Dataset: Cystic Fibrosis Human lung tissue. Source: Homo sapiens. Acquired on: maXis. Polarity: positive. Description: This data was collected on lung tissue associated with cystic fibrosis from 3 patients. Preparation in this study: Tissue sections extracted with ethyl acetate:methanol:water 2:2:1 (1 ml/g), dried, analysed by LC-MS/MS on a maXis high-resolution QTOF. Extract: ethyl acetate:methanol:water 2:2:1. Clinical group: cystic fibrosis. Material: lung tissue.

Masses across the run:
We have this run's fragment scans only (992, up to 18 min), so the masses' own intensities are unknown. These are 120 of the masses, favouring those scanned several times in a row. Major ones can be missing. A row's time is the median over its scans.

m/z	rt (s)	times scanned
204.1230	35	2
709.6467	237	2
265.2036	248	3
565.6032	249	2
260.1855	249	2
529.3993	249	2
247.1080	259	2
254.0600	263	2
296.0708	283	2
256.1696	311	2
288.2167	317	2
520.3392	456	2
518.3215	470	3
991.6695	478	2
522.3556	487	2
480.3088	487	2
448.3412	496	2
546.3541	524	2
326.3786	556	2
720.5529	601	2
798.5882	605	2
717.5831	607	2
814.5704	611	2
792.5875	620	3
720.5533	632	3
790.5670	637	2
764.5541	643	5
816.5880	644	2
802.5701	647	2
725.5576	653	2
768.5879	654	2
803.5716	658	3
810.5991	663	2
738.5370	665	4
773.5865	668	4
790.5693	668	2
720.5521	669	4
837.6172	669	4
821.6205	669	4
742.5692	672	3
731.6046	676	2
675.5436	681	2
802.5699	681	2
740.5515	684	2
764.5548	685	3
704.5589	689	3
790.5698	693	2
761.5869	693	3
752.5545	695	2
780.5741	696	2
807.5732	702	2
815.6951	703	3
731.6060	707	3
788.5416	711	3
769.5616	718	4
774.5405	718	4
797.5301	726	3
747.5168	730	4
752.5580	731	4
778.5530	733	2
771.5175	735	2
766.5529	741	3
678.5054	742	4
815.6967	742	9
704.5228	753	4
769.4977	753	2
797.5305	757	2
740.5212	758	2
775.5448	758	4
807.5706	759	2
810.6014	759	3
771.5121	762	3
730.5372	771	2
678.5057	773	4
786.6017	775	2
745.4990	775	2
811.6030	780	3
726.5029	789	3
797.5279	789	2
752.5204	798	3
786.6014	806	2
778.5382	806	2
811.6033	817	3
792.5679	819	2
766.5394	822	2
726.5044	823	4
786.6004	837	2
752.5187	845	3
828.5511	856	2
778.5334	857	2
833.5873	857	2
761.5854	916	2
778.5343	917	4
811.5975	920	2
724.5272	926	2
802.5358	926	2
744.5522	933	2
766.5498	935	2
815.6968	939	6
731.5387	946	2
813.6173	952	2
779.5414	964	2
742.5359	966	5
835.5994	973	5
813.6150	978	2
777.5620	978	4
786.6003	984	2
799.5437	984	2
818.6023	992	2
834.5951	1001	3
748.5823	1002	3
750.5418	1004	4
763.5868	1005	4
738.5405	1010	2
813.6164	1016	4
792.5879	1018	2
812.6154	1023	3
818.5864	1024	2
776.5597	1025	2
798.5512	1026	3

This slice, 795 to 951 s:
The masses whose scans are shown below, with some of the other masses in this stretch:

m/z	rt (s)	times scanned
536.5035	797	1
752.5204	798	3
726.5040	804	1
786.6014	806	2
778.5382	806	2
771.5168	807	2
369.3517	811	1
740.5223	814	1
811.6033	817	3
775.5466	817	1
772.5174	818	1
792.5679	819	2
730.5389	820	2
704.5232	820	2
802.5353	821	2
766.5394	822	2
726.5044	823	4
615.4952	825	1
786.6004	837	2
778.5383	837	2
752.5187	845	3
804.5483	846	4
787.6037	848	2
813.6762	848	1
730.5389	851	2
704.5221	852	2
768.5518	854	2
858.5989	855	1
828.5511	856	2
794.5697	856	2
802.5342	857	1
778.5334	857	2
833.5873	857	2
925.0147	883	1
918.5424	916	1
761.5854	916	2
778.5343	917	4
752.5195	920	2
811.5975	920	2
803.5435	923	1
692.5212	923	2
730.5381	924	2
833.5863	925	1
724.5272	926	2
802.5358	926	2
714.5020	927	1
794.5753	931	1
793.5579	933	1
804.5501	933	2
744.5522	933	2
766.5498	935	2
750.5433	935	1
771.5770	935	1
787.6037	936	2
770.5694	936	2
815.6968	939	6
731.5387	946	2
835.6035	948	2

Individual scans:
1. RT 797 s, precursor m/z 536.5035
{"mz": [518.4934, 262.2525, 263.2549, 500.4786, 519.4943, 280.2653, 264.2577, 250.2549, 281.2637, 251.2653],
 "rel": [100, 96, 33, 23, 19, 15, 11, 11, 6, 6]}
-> Ion C34H66NO3+, likely [M+H]+ of C34H65NO3; structure open. Likely class: Sphingolipids.
Peak assignments: 518.4934 C34H64NO2+; 500.4786 C34H62NO+; 280.2653 C18H34NO+; 262.2525 C18H32N+

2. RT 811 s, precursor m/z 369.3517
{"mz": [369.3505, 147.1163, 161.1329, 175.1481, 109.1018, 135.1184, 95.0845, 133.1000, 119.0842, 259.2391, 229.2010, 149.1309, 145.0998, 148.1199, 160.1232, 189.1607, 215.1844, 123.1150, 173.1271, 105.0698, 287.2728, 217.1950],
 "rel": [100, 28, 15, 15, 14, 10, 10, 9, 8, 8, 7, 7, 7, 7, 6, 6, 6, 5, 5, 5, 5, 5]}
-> Composition C27H45+; not identified further. Likely class: Steroids and steroid derivatives.
Peak assignments: 369.3505 C27H45+ (precursor); 287.2728 C21H35+; 217.1950 C16H25+; 175.1481 C13H19+; 161.1329 C12H17+; 147.1163 C11H15+; 145.0998 C11H13+; 133.1000 C10H13+; 119.0842 C9H11+; 109.1018 C8H13+; 105.0698 C8H9+; 95.0845 C7H11+

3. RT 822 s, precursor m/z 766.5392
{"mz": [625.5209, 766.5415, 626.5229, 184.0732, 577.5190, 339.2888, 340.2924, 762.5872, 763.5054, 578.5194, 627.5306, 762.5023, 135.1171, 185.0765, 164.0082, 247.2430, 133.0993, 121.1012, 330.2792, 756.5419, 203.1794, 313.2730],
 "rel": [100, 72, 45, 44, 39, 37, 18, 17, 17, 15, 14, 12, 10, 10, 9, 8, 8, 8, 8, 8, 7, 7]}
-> Composition C43H77NO8P+; not identified further.
Peak assignments: 766.5415 C43H77NO8P+ (precursor); 627.5306 C41H71O4+; 625.5209 C41H69O4+; 577.5190 C37H69O4+; 339.2888 C21H39O3+; 330.2792 C22H36NO+; 313.2730 C19H37O3+; 247.2430 C18H31+; 203.1794 C15H23+; 135.1171 C10H15+; 121.1012 C9H13+

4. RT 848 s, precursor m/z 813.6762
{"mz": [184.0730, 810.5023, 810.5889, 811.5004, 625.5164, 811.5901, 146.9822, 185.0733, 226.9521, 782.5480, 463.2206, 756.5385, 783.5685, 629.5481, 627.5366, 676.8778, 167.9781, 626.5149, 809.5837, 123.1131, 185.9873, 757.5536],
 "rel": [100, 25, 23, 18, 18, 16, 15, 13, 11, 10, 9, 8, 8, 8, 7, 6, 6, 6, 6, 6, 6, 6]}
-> Tentatively the lipid SM 42:2;O2 (C47H93N2O6P, [M+H]+).

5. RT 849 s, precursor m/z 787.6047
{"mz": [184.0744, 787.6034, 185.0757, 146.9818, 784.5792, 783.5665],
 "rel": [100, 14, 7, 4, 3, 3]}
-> Composition C44H85NO8P+; not identified further. What was isolated is the M+1 isotope of that ion.

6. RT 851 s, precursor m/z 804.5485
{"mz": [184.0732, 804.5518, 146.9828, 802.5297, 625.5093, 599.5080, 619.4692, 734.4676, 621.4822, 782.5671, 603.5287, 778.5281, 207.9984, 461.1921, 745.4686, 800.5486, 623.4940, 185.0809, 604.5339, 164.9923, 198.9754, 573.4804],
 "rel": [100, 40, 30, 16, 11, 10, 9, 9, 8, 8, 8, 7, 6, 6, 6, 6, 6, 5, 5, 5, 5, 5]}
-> Likely the lipid PC 38:7 (C46H78NO8P, [M+H]+). A better scan would help confirm this.

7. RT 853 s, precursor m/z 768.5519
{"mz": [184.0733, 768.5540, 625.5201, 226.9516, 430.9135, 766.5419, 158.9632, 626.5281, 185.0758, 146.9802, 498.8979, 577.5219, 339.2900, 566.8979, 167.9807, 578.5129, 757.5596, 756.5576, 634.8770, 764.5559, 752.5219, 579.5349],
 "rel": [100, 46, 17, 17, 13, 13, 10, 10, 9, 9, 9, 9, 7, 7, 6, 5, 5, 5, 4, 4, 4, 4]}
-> Tentative composition C43H79NO8P+.
Peak assignments: 768.5540 C43H79NO8P+ (precursor); 752.5219 C42H75NO8P+; 626.5281 C37H73NO4P+; 578.5129 C36H68NO4+; 339.2900 C21H39O3+

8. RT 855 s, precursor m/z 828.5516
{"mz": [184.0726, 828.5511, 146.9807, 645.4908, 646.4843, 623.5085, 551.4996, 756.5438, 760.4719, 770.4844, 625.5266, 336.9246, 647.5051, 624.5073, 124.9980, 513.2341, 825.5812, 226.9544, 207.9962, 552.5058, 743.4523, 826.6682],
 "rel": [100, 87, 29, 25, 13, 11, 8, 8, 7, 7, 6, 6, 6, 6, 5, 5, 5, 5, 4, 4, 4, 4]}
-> Tentative composition C46H80NNaO8P+. Likely class: Glycerophospholipids.
Peak assignments: 828.5511 C46H80NNaO8P+ (precursor); 645.4908 C43H65O4+; 513.2341 C27H39NaO6P+

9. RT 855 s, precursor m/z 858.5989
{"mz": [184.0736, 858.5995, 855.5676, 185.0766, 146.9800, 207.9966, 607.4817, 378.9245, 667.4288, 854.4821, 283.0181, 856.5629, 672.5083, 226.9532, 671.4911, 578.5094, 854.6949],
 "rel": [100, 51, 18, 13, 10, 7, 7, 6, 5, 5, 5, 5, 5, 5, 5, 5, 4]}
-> Likely the lipid PC 42:8 (C50H84NO8P, [M+H]+). A better scan would help confirm this.
Peak assignments: 858.5995 C50H85NO8P+ (precursor); 672.5083 C41H71NO4P+; 667.4288 C37H64O8P+; 607.4817 C37H68O4P+

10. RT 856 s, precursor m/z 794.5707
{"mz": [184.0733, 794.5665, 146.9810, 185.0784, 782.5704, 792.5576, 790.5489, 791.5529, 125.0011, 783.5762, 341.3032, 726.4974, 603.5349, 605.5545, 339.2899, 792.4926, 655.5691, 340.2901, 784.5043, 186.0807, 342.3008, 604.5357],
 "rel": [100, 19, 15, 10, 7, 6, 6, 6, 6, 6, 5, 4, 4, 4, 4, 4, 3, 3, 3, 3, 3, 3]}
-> Tentative composition C45H81NO8P+.
Peak assignments: 794.5665 C45H81NO8P+ (precursor); 603.5349 C39H71O4+; 341.3032 C21H41O3+; 339.2899 C21H39O3+

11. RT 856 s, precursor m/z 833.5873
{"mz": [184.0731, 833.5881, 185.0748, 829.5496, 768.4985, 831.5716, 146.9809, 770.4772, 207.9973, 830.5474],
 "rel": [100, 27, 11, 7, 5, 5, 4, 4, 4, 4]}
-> Likely the lipid PC 40:7 (C48H82NO8P, [M+H]+). What was isolated is the M+1 isotope of that ion.

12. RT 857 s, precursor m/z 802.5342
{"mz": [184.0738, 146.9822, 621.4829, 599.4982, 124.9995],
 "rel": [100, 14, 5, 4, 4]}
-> Likely the lipid PC 38:8 (C46H76NO8P, [M+H]+).

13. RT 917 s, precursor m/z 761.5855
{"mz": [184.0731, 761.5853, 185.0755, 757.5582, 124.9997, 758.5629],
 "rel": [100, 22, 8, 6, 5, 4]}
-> Likely the lipid PC 34:1 (C42H82NO8P, [M+H]+). What was isolated is the M+1 isotope of that ion.

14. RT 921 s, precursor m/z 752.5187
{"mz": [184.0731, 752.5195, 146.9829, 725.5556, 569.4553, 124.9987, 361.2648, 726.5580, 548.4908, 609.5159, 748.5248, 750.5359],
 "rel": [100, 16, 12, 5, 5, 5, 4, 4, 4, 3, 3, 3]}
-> Composition C40H76NNaO8P+; not identified further. Likely class: Glycerophospholipids. This ion alone may not settle the call.

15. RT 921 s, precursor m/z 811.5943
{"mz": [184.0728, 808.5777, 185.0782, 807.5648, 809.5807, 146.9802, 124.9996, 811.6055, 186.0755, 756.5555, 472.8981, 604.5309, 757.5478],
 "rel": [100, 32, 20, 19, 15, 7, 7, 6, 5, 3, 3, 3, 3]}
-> Tentative composition C45H84N2O8P+. This ion alone may not settle the call.

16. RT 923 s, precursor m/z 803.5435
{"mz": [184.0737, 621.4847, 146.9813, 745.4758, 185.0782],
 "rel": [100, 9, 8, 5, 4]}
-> Tentatively the lipid PC 38:8 (C46H76NO8P, [M+H]+). What was isolated is the M+1 isotope of that ion.

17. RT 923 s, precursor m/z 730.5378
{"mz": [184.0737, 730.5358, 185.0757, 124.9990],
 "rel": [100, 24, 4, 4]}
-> [M+H]+ of PC 32:2, C40H76NO8P (rule-based lipid annotation). Sum composition; the individual chains are not resolved.

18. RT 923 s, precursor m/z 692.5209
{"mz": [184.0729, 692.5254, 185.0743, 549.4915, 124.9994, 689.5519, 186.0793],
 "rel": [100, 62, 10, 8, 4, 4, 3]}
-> Fragments are those of a phosphatidylcholine. Mass fits PC 29:0, C37H74NO8P, as [M+H]+.

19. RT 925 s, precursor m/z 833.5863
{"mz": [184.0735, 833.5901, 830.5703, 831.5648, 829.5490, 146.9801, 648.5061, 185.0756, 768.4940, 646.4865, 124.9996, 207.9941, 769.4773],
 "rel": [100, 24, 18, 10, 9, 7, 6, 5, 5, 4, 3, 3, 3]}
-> Tentatively the lipid PC 40:7 (C48H82NO8P, [M+H]+). What was isolated is the M+1 isotope of that ion.

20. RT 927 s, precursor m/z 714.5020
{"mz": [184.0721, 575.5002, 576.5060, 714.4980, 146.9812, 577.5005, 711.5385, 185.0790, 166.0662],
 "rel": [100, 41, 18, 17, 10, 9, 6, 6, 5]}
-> Appears at about the same time as scan 18, and together they fit one molecule, C37H74NO8P, as [M+H]+ there and [M+Na]+ here. So this ion is probably C37H74NNaO8P+.
Peak assignments: 714.4980 C37H74NNaO8P+ (precursor); 575.5002 C35H68NaO4+

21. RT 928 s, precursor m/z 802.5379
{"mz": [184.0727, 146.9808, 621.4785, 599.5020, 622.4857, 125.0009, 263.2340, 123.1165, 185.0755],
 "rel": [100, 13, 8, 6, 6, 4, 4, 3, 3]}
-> Likely the lipid PC 38:8 (C46H76NO8P, [M+H]+).
Peak assignments: 599.5020 C39H67O4+

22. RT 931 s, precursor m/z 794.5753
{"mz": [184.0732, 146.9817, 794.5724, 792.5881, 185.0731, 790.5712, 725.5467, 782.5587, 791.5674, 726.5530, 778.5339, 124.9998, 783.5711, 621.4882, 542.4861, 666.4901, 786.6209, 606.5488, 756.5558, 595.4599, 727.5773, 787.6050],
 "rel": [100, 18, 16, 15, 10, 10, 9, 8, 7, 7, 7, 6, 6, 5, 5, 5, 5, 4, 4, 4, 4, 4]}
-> Tentative composition C45H81NO8P+.
Peak assignments: 794.5724 C45H81NO8P+ (precursor); 778.5339 C44H77NO8P+; 725.5467 C42H78O7P+

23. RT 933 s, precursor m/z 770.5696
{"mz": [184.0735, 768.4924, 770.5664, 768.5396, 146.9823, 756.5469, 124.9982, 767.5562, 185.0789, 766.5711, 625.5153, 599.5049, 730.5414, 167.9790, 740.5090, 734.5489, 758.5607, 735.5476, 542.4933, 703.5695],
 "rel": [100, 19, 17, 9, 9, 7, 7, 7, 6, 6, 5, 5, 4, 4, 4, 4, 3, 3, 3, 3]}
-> Tentative composition C43H81NO8P+.
Peak assignments: 770.5664 C43H81NO8P+ (precursor); 730.5414 C40H77NO8P+; 599.5049 C39H67O4+

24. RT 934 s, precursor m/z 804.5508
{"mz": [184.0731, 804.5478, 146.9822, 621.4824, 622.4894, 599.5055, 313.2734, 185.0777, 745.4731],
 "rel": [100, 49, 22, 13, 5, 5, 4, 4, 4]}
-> Composition C44H80NNaO8P+; not identified further. Likely class: Glycerophospholipids.
Peak assignments: 804.5478 C44H80NNaO8P+ (precursor); 622.4894 C35H70NNaO4P+; 313.2734 C19H37O3+

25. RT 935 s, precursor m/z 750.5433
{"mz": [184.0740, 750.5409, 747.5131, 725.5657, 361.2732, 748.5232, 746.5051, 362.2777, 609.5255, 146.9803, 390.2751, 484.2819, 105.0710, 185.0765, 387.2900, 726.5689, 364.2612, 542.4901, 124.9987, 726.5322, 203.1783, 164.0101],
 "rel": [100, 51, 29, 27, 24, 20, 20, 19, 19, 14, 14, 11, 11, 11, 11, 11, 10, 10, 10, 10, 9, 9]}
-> Tentative composition C43H77NO7P+. Likely class: Glycerophospholipids.
Peak assignments: 750.5409 C43H77NO7P+ (precursor); 609.5255 C41H69O3+; 484.2819 C25H43NO6P+; 390.2751 C20H41NO4P+; 387.2900 C25H39O3+; 361.2732 C23H37O3+; 203.1783 C15H23+; 164.0101 C4H7NO4P+; 105.0710 C8H9+

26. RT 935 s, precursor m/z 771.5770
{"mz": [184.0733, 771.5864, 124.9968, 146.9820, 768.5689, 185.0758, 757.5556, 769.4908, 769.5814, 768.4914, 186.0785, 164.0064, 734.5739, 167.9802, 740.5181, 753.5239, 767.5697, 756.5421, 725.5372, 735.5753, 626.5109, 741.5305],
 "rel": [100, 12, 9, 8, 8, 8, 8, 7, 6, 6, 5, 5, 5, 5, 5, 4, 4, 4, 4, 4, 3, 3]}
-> Tentative composition C43H81NO8P+.

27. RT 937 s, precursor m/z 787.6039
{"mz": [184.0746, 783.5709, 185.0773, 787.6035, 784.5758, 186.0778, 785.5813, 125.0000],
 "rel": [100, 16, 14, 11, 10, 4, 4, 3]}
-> Composition C44H85NO8P+; not identified further. Likely class: Glycerophospholipids. What was isolated is the M+1 isotope of that ion.

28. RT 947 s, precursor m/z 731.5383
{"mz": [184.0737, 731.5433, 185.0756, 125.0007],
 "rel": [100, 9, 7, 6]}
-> Tentative composition C39H76N2O8P+. A better scan would help confirm this.

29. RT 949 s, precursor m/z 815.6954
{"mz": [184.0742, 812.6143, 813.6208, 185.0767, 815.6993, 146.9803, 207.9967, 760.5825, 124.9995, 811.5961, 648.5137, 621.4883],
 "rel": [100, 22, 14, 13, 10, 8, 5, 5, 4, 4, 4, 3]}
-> Ion C47H96N2O6P+, likely [M+H]+ of C47H95N2O6P; structure open. A better scan would help confirm this.

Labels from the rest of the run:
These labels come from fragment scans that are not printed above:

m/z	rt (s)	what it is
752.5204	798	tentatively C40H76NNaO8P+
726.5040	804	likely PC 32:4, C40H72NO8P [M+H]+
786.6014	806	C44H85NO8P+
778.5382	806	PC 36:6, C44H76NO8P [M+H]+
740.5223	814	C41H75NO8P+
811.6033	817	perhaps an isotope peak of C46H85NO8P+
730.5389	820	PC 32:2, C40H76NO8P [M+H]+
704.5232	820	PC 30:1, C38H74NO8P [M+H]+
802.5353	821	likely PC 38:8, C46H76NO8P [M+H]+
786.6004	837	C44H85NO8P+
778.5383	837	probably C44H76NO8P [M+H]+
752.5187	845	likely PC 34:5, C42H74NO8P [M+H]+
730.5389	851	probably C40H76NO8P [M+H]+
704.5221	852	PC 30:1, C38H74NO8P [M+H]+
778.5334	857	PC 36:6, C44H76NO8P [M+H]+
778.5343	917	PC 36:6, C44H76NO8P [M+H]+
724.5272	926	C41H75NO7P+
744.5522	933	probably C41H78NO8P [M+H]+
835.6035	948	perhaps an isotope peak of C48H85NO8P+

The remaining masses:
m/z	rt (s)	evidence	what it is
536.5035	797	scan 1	probably C34H65NO3 [M+H]+
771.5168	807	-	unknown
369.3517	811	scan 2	C27H45+
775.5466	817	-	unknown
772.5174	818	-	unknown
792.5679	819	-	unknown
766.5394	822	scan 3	C43H77NO8P+
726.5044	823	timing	probably [M+Na]+ of the molecule that gives 704.5232 (PC 30:1)
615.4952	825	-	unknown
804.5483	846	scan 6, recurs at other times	likely PC 38:7, C46H78NO8P [M+H]+ (perhaps background, or a peak's tail)
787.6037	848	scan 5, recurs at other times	perhaps an isotope peak of C44H85NO8P+ (perhaps background, or a peak's tail)
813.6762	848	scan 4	tentatively SM 42:2;O2, C47H93N2O6P [M+H]+
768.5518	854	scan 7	tentatively C43H79NO8P+
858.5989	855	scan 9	likely PC 42:8, C50H84NO8P [M+H]+
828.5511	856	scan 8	tentatively C46H80NNaO8P+
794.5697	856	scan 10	tentatively C45H81NO8P+
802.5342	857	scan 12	likely PC 38:8, C46H76NO8P [M+H]+
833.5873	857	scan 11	perhaps an isotope peak of C48H83NO8P+
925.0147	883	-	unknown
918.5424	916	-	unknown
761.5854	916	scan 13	perhaps an isotope peak of C42H83NO8P+
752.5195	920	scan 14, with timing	probably [M+Na]+ of the molecule that gives 730.5381 (PC 32:2)
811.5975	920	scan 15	tentatively C45H84N2O8P+
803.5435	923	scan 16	perhaps an isotope peak of C46H77NO8P+
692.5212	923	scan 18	PC 29:0, C37H74NO8P [M+H]+
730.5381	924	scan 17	PC 32:2, C40H76NO8P [M+H]+
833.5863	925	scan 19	perhaps an isotope peak of C48H83NO8P+
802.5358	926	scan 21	likely PC 38:8, C46H76NO8P [M+H]+
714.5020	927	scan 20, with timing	probably [M+Na]+ of the molecule that gives 692.5212 (PC 29:0)
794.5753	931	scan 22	tentatively C45H81NO8P+
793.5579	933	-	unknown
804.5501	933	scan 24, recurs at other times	C44H80NNaO8P+ (perhaps background, or a peak's tail)
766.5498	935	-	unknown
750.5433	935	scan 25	tentatively C43H77NO7P+
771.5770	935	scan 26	perhaps an isotope peak of C43H81NO8P+
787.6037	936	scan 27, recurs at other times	perhaps an isotope peak of C44H85NO8P+ (perhaps background, or a peak's tail)
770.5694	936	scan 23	tentatively C43H81NO8P+
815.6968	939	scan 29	probably C47H95N2O6P [M+H]+
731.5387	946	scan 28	tentatively C39H76N2O8P+

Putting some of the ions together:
- At 820 s, 2 masses probably come from one molecule, PC 30:1 (C38H74NO8P): 704.5232 [M+H]+ and 726.5044 [M+Na]+.
- At 923 s, 2 masses probably come from one molecule, PC 29:0 (C37H74NO8P): 692.5212 [M+H]+ and 714.5020 [M+Na]+.
- At 924 s, 2 masses probably come from one molecule, PC 32:2 (C40H76NO8P): 730.5381 [M+H]+ and 752.5195 [M+Na]+.